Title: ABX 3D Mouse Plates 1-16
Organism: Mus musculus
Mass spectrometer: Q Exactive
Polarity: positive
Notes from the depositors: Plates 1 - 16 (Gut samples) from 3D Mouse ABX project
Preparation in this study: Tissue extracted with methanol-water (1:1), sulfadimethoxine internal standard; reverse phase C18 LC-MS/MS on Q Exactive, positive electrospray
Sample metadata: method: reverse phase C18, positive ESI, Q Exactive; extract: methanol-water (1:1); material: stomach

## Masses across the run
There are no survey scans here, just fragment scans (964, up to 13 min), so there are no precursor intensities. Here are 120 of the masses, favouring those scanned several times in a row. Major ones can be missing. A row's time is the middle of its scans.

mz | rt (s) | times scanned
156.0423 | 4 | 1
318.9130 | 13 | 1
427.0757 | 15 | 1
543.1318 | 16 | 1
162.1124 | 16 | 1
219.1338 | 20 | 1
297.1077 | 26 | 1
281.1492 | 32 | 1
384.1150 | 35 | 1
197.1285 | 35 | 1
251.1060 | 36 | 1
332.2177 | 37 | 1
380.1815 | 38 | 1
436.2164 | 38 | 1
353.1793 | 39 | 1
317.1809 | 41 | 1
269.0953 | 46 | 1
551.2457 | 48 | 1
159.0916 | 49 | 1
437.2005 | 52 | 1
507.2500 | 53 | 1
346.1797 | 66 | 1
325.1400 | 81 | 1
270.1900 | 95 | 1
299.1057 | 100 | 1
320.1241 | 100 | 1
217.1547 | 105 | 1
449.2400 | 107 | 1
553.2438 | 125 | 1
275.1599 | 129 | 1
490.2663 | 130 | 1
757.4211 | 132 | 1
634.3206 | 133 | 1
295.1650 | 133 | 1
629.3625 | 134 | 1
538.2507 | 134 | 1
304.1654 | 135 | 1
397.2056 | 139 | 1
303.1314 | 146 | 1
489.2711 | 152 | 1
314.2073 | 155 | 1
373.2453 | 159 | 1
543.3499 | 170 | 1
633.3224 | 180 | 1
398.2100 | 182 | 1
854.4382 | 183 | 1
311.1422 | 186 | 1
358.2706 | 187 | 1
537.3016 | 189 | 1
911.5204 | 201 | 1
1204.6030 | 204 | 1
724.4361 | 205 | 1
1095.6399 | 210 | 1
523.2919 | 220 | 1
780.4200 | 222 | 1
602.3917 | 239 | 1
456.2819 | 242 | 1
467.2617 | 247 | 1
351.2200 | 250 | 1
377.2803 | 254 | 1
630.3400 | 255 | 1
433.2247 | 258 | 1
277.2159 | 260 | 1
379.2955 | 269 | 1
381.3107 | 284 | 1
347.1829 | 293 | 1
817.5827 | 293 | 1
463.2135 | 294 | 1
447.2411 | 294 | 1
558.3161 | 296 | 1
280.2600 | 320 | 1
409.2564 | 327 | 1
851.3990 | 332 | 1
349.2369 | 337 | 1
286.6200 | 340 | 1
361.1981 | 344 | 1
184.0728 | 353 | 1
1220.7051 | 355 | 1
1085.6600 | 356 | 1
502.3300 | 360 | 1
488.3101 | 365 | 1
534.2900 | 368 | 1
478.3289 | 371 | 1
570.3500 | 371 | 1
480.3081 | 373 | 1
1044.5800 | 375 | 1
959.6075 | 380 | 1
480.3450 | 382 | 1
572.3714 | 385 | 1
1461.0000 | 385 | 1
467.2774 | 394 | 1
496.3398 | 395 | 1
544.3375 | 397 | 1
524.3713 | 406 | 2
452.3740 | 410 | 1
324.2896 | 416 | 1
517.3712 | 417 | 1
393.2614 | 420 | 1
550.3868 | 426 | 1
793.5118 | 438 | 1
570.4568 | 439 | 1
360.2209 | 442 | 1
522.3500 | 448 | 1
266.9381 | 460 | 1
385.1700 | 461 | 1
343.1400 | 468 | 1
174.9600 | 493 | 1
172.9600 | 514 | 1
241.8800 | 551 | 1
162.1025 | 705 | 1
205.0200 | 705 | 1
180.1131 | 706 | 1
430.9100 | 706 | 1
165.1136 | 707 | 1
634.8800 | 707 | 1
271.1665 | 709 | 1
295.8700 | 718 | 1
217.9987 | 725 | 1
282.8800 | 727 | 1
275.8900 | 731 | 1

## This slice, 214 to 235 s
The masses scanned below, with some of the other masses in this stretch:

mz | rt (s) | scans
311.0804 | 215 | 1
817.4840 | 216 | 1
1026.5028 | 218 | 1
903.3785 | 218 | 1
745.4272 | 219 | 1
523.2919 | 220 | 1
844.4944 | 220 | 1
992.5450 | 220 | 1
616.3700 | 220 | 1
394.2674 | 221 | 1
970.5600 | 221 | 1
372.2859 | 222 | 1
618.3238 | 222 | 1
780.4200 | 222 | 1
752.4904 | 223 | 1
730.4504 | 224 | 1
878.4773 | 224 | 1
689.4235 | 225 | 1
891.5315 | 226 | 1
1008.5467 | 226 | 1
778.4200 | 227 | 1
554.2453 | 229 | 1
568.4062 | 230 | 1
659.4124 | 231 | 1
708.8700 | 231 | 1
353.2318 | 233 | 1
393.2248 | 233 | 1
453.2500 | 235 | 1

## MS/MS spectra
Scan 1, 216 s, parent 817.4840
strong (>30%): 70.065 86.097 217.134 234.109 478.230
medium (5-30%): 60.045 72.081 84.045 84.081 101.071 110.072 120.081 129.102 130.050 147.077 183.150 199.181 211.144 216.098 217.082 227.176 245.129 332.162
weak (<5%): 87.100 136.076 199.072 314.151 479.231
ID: Ion formula probably C40H65N8O10+. (p = 0.66).
Assigned peaks: 60.045 = C2H6NO+ | 70.065 = C4H8N+ | 72.081 = C4H10N+ | 84.045 = C4H6NO+ | 84.081 = C5H10N+ | 86.097 = C5H12N+ | 101.071 = C4H9N2O+ | 110.072 = C5H8N3+ | 120.081 = C8H10N+ | 129.102 = C6H13N2O+ | 130.050 = C5H8NO3+ | 136.076 = C8H10NO+ | 147.077 = C5H11N2O3+ | 183.150 = C10H19N2O+ | 199.181 = C11H23N2O+ | 211.144 = C11H19N2O2+ | 216.098 = C8H14N3O4+ | 217.082 = C8H13N2O5+ | 217.134 = C13H17N2O+ | 227.176 = C12H23N2O2+ | 234.109 = C8H16N3O5+ | 245.129 = C14H17N2O2+ | 314.151 = C17H20N3O3+ | 478.230 = C22H32N5O7+

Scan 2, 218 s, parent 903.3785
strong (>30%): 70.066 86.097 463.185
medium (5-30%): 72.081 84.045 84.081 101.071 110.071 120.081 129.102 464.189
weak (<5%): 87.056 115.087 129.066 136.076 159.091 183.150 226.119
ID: [2M+Na]+ of C24H28N2O6; best candidate, uncertain: Diferuloyl putrescine, COc1cc(C=CC(=O)NCCCCNC(=O)C=Cc2ccc(O)c(OC)c2)ccc1O. (p = 0.61). Class: Cinnamic acids and derivatives. Another ion of the same compound would help confirm this.
Assigned peaks: 70.066 = C4H8N+ | 72.081 = C4H10N+ | 84.045 = C4H6NO+ | 84.081 = C5H10N+ | 86.097 = C5H12N+ | 101.071 = C4H9N2O+ | 110.071 = C5H8N3+ | 120.081 = C8H10N+ | 129.102 = C6H13N2O+ | 136.076 = C8H10NO+ | 226.119 = C10H16N3O3+

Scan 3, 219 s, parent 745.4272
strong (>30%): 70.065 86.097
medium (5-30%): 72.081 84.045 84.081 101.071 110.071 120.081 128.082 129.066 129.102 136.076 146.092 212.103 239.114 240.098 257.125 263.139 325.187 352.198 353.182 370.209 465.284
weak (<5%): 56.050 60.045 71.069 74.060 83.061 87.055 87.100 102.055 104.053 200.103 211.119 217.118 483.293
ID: Ion C36H57N8O9+, likely [M+H]+ of C36H56N8O9; structure open. (p = 0.81).
Assigned peaks: 56.050 = C3H6N+ | 70.065 = C4H8N+ | 72.081 = C4H10N+ | 84.045 = C4H6NO+ | 84.081 = C5H10N+ | 86.097 = C5H12N+ | 101.071 = C4H9N2O+ | 110.071 = C5H8N3+ | 120.081 = C8H10N+ | 128.082 = C5H10N3O+ | 129.066 = C5H9N2O2+ | 129.102 = C6H13N2O+ | 136.076 = C8H10NO+ | 146.092 = C5H12N3O2+ | 211.119 = C9H15N4O2+ | 212.103 = C9H14N3O3+ | 217.118 = C9H17N2O4+ | 239.114 = C10H15N4O3+ | 240.098 = C10H14N3O4+ | 257.125 = C10H17N4O4+ | 263.139 = C14H19N2O3+ | 483.293 = C22H39N6O6+

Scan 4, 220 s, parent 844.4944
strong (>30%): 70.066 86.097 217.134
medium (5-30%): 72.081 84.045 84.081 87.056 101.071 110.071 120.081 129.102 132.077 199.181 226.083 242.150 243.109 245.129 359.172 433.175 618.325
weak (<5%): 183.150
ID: Ion formula probably C41H66N9O10+. (p = 0.52).
Assigned peaks: 70.066 = C4H8N+ | 72.081 = C4H10N+ | 84.045 = C4H6NO+ | 84.081 = C5H10N+ | 86.097 = C5H12N+ | 87.056 = C3H7N2O+ | 101.071 = C4H9N2O+ | 110.071 = C5H8N3+ | 120.081 = C8H10N+ | 129.102 = C6H13N2O+ | 132.077 = C4H10N3O2+ | 183.150 = C10H19N2O+ | 199.181 = C11H23N2O+ | 217.134 = C13H17N2O+ | 226.083 = C9H12N3O4+ | 242.150 = C11H20N3O3+ | 243.109 = C9H15N4O4+ | 245.129 = C14H17N2O2+

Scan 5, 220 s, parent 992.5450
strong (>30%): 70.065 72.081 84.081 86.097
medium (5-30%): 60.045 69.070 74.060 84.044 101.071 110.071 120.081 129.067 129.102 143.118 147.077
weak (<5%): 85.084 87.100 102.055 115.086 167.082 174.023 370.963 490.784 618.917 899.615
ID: By mass alone: 147.077 C5H11N2O3+, 143.118 C7H15N2O+, 129.102 C6H13N2O+, 120.081 C8H10N+, 110.071 C5H8N3+, 101.071 C4H9N2O+, 86.097 C5H12N+, 84.081 C5H10N+, 84.044 C4H6NO+, 74.060 C3H8NO+, 72.081 C4H10N+, 70.065 C4H8N+, 69.070 C5H9+, 60.045 C2H6NO+.

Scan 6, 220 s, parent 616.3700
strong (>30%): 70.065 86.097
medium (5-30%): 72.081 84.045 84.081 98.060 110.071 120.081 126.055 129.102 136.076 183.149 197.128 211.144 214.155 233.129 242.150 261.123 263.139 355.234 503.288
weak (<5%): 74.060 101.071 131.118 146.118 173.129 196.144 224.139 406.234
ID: Ion C32H50N5O7+, likely [M+H]+ of C32H49N5O7; structure open. (p = 0.80). Class: Polypeptides.
Assigned peaks: 70.065 = C4H8N+ | 72.081 = C4H10N+ | 84.045 = C4H6NO+ | 84.081 = C5H10N+ | 86.097 = C5H12N+ | 98.060 = C5H8NO+ | 101.071 = C4H9N2O+ | 110.071 = C5H8N3+ | 120.081 = C8H10N+ | 126.055 = C6H8NO2+ | 129.102 = C6H13N2O+ | 136.076 = C8H10NO+ | 183.149 = C10H19N2O+ | 197.128 = C10H17N2O2+ | 211.144 = C11H19N2O2+ | 214.155 = C10H20N3O2+ | 233.129 = C13H17N2O2+ | 242.150 = C11H20N3O3+ | 261.123 = C14H17N2O3+ | 263.139 = C14H19N2O3+ | 355.234 = C17H31N4O4+

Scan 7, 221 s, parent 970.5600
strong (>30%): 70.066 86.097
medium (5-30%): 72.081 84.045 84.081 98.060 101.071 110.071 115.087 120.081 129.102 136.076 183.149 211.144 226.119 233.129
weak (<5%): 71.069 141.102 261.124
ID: By mass alone: 136.076 C8H10NO+, 129.102 C6H13N2O+, 120.081 C8H10N+, 115.087 C5H11N2O+, 110.071 C5H8N3+, 101.071 C4H9N2O+, 98.060 C5H8NO+, 86.097 C5H12N+, 84.081 C5H10N+, 84.045 C4H6NO+, 72.081 C4H10N+, 70.066 C4H8N+.

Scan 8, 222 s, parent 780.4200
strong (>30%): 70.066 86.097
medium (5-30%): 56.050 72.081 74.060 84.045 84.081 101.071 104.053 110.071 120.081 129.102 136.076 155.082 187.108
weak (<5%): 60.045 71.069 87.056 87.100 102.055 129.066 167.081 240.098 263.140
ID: By mass alone: 155.082 C7H11N2O2+, 136.076 C8H10NO+, 129.102 C6H13N2O+, 120.081 C8H10N+, 110.071 C5H8N3+, 101.071 C4H9N2O+, 86.097 C5H12N+, 84.081 C5H10N+, 84.045 C4H6NO+, 74.060 C3H8NO+, 72.081 C4H10N+, 70.066 C4H8N+, 56.050 C3H6N+.

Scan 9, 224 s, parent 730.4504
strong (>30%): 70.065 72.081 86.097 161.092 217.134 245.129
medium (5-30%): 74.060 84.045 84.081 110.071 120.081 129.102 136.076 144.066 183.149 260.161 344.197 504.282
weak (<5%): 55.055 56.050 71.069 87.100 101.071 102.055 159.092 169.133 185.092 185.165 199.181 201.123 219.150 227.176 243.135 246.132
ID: Ion formula probably C37H60N7O8+. Another ion of the same compound would help confirm this. (p = 0.80).
Assigned peaks: 55.055 = C4H7+ | 56.050 = C3H6N+ | 70.065 = C4H8N+ | 72.081 = C4H10N+ | 74.060 = C3H8NO+ | 84.045 = C4H6NO+ | 84.081 = C5H10N+ | 86.097 = C5H12N+ | 101.071 = C4H9N2O+ | 102.055 = C4H8NO2+ | 110.071 = C5H8N3+ | 120.081 = C8H10N+ | 129.102 = C6H13N2O+ | 136.076 = C8H10NO+ | 144.066 = C6H10NO3+ | 161.092 = C6H13N2O3+ | 183.149 = C10H19N2O+ | 199.181 = C11H23N2O+ | 217.134 = C13H17N2O+ | 245.129 = C14H17N2O2+ | 260.161 = C11H22N3O4+ | 344.197 = C19H26N3O3+ | 504.282 = C25H38N5O6+

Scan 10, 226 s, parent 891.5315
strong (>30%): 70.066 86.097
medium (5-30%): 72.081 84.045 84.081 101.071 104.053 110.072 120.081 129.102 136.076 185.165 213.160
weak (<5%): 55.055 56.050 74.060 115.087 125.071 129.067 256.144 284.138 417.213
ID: By mass alone: 136.076 C8H10NO+, 129.102 C6H13N2O+, 120.081 C8H10N+, 110.072 C5H8N3+, 101.071 C4H9N2O+, 86.097 C5H12N+, 84.081 C5H10N+, 84.045 C4H6NO+, 72.081 C4H10N+, 70.066 C4H8N+.

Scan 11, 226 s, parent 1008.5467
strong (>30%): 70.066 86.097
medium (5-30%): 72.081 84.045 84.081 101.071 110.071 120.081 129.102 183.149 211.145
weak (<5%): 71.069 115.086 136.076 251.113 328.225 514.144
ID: By mass alone: 129.102 C6H13N2O+, 120.081 C8H10N+, 110.071 C5H8N3+, 101.071 C4H9N2O+, 86.097 C5H12N+, 84.081 C5H10N+, 84.045 C4H6NO+, 72.081 C4H10N+, 70.066 C4H8N+.

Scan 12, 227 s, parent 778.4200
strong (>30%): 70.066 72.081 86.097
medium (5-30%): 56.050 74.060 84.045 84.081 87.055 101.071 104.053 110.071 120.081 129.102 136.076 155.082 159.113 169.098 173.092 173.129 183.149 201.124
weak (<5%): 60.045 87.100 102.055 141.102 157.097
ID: By mass alone: 173.129 C8H17N2O2+, 173.092 C7H13N2O3+, 169.098 C8H13N2O2+, 159.113 C7H15N2O2+, 155.082 C7H11N2O2+, 136.076 C8H10NO+, 129.102 C6H13N2O+, 120.081 C8H10N+, 110.071 C5H8N3+, 101.071 C4H9N2O+, 87.055 C3H7N2O+, 86.097 C5H12N+, 84.081 C5H10N+, 84.045 C4H6NO+, 74.060 C3H8NO+, 72.081 C4H10N+, 70.066 C4H8N+, 56.050 C3H6N+.

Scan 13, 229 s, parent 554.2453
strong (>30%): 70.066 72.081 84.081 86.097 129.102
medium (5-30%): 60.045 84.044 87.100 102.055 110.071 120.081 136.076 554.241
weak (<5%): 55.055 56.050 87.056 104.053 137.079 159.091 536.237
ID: By mass alone: 136.076 C8H10NO+, 129.102 C6H13N2O+, 120.081 C8H10N+, 110.071 C5H8N3+, 102.055 C4H8NO2+, 86.097 C5H12N+, 84.081 C5H10N+, 84.044 C4H6NO+, 72.081 C4H10N+, 70.066 C4H8N+, 60.045 C2H6NO+. Ranked ion formulas (unconfirmed): C24H36N5O10+, score 0.13.

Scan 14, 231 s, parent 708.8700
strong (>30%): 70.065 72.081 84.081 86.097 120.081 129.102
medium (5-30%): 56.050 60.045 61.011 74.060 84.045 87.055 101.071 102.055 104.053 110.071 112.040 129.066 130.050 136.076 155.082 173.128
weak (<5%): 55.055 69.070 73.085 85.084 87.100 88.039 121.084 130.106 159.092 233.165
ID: By mass alone: 155.082 C7H11N2O2+, 136.076 C8H10NO+, 130.050 C5H8NO3+, 129.102 C6H13N2O+, 129.066 C5H9N2O2+, 120.081 C8H10N+, 112.040 C5H6NO2+, 110.071 C5H8N3+, 102.055 C4H8NO2+, 101.071 C4H9N2O+, 87.055 C3H7N2O+, 86.097 C5H12N+, 84.081 C5H10N+, 84.045 C4H6NO+, 74.060 C3H8NO+, 72.081 C4H10N+, 70.065 C4H8N+, 60.045 C2H6NO+, 56.050 C3H6N+.

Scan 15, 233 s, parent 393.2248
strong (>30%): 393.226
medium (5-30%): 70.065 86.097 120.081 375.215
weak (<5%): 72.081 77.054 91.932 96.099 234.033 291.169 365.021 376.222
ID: Mass differences fit H2O to 375.215. By mass alone: 120.081 C8H10N+, 86.097 C5H12N+, 72.081 C4H10N+, 70.065 C4H8N+. Ranked ion formulas (unconfirmed): C17H33N2O8+, score 0.18.

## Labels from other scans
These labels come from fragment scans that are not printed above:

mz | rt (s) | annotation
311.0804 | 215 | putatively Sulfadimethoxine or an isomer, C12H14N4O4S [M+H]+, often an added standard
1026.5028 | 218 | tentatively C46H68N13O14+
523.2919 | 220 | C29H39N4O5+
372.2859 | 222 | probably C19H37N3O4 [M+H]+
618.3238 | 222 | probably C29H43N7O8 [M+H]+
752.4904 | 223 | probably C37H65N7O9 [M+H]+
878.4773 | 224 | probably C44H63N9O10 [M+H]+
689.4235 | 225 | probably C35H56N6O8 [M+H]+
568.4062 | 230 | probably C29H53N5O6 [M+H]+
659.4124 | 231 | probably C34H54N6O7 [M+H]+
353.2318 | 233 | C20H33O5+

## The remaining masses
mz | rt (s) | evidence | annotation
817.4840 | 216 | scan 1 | tentatively C40H65N8O10+
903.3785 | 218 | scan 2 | tentatively Diferuloyl putrescine, C24H28N2O6 [2M+Na]+
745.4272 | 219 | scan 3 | probably C36H56N8O9 [M+H]+
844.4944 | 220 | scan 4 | tentatively C41H66N9O10+
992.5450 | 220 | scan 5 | unknown
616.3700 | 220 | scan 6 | probably C32H49N5O7 [M+H]+
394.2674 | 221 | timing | probably [M+Na]+ of the molecule that gives 372.2859 (C19H37N3O4)
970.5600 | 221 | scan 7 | unknown
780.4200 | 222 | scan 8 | unknown
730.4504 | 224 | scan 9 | tentatively C37H60N7O8+
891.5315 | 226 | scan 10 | unknown
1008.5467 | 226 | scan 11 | unknown
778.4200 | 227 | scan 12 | unknown
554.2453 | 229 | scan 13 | unknown
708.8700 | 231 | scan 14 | unknown
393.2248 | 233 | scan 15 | unknown
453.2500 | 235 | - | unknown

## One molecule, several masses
- At 222 s, 2 masses probably come from one molecule, C19H37N3O4: 372.2859 [M+H]+ and 394.2674 [M+Na]+.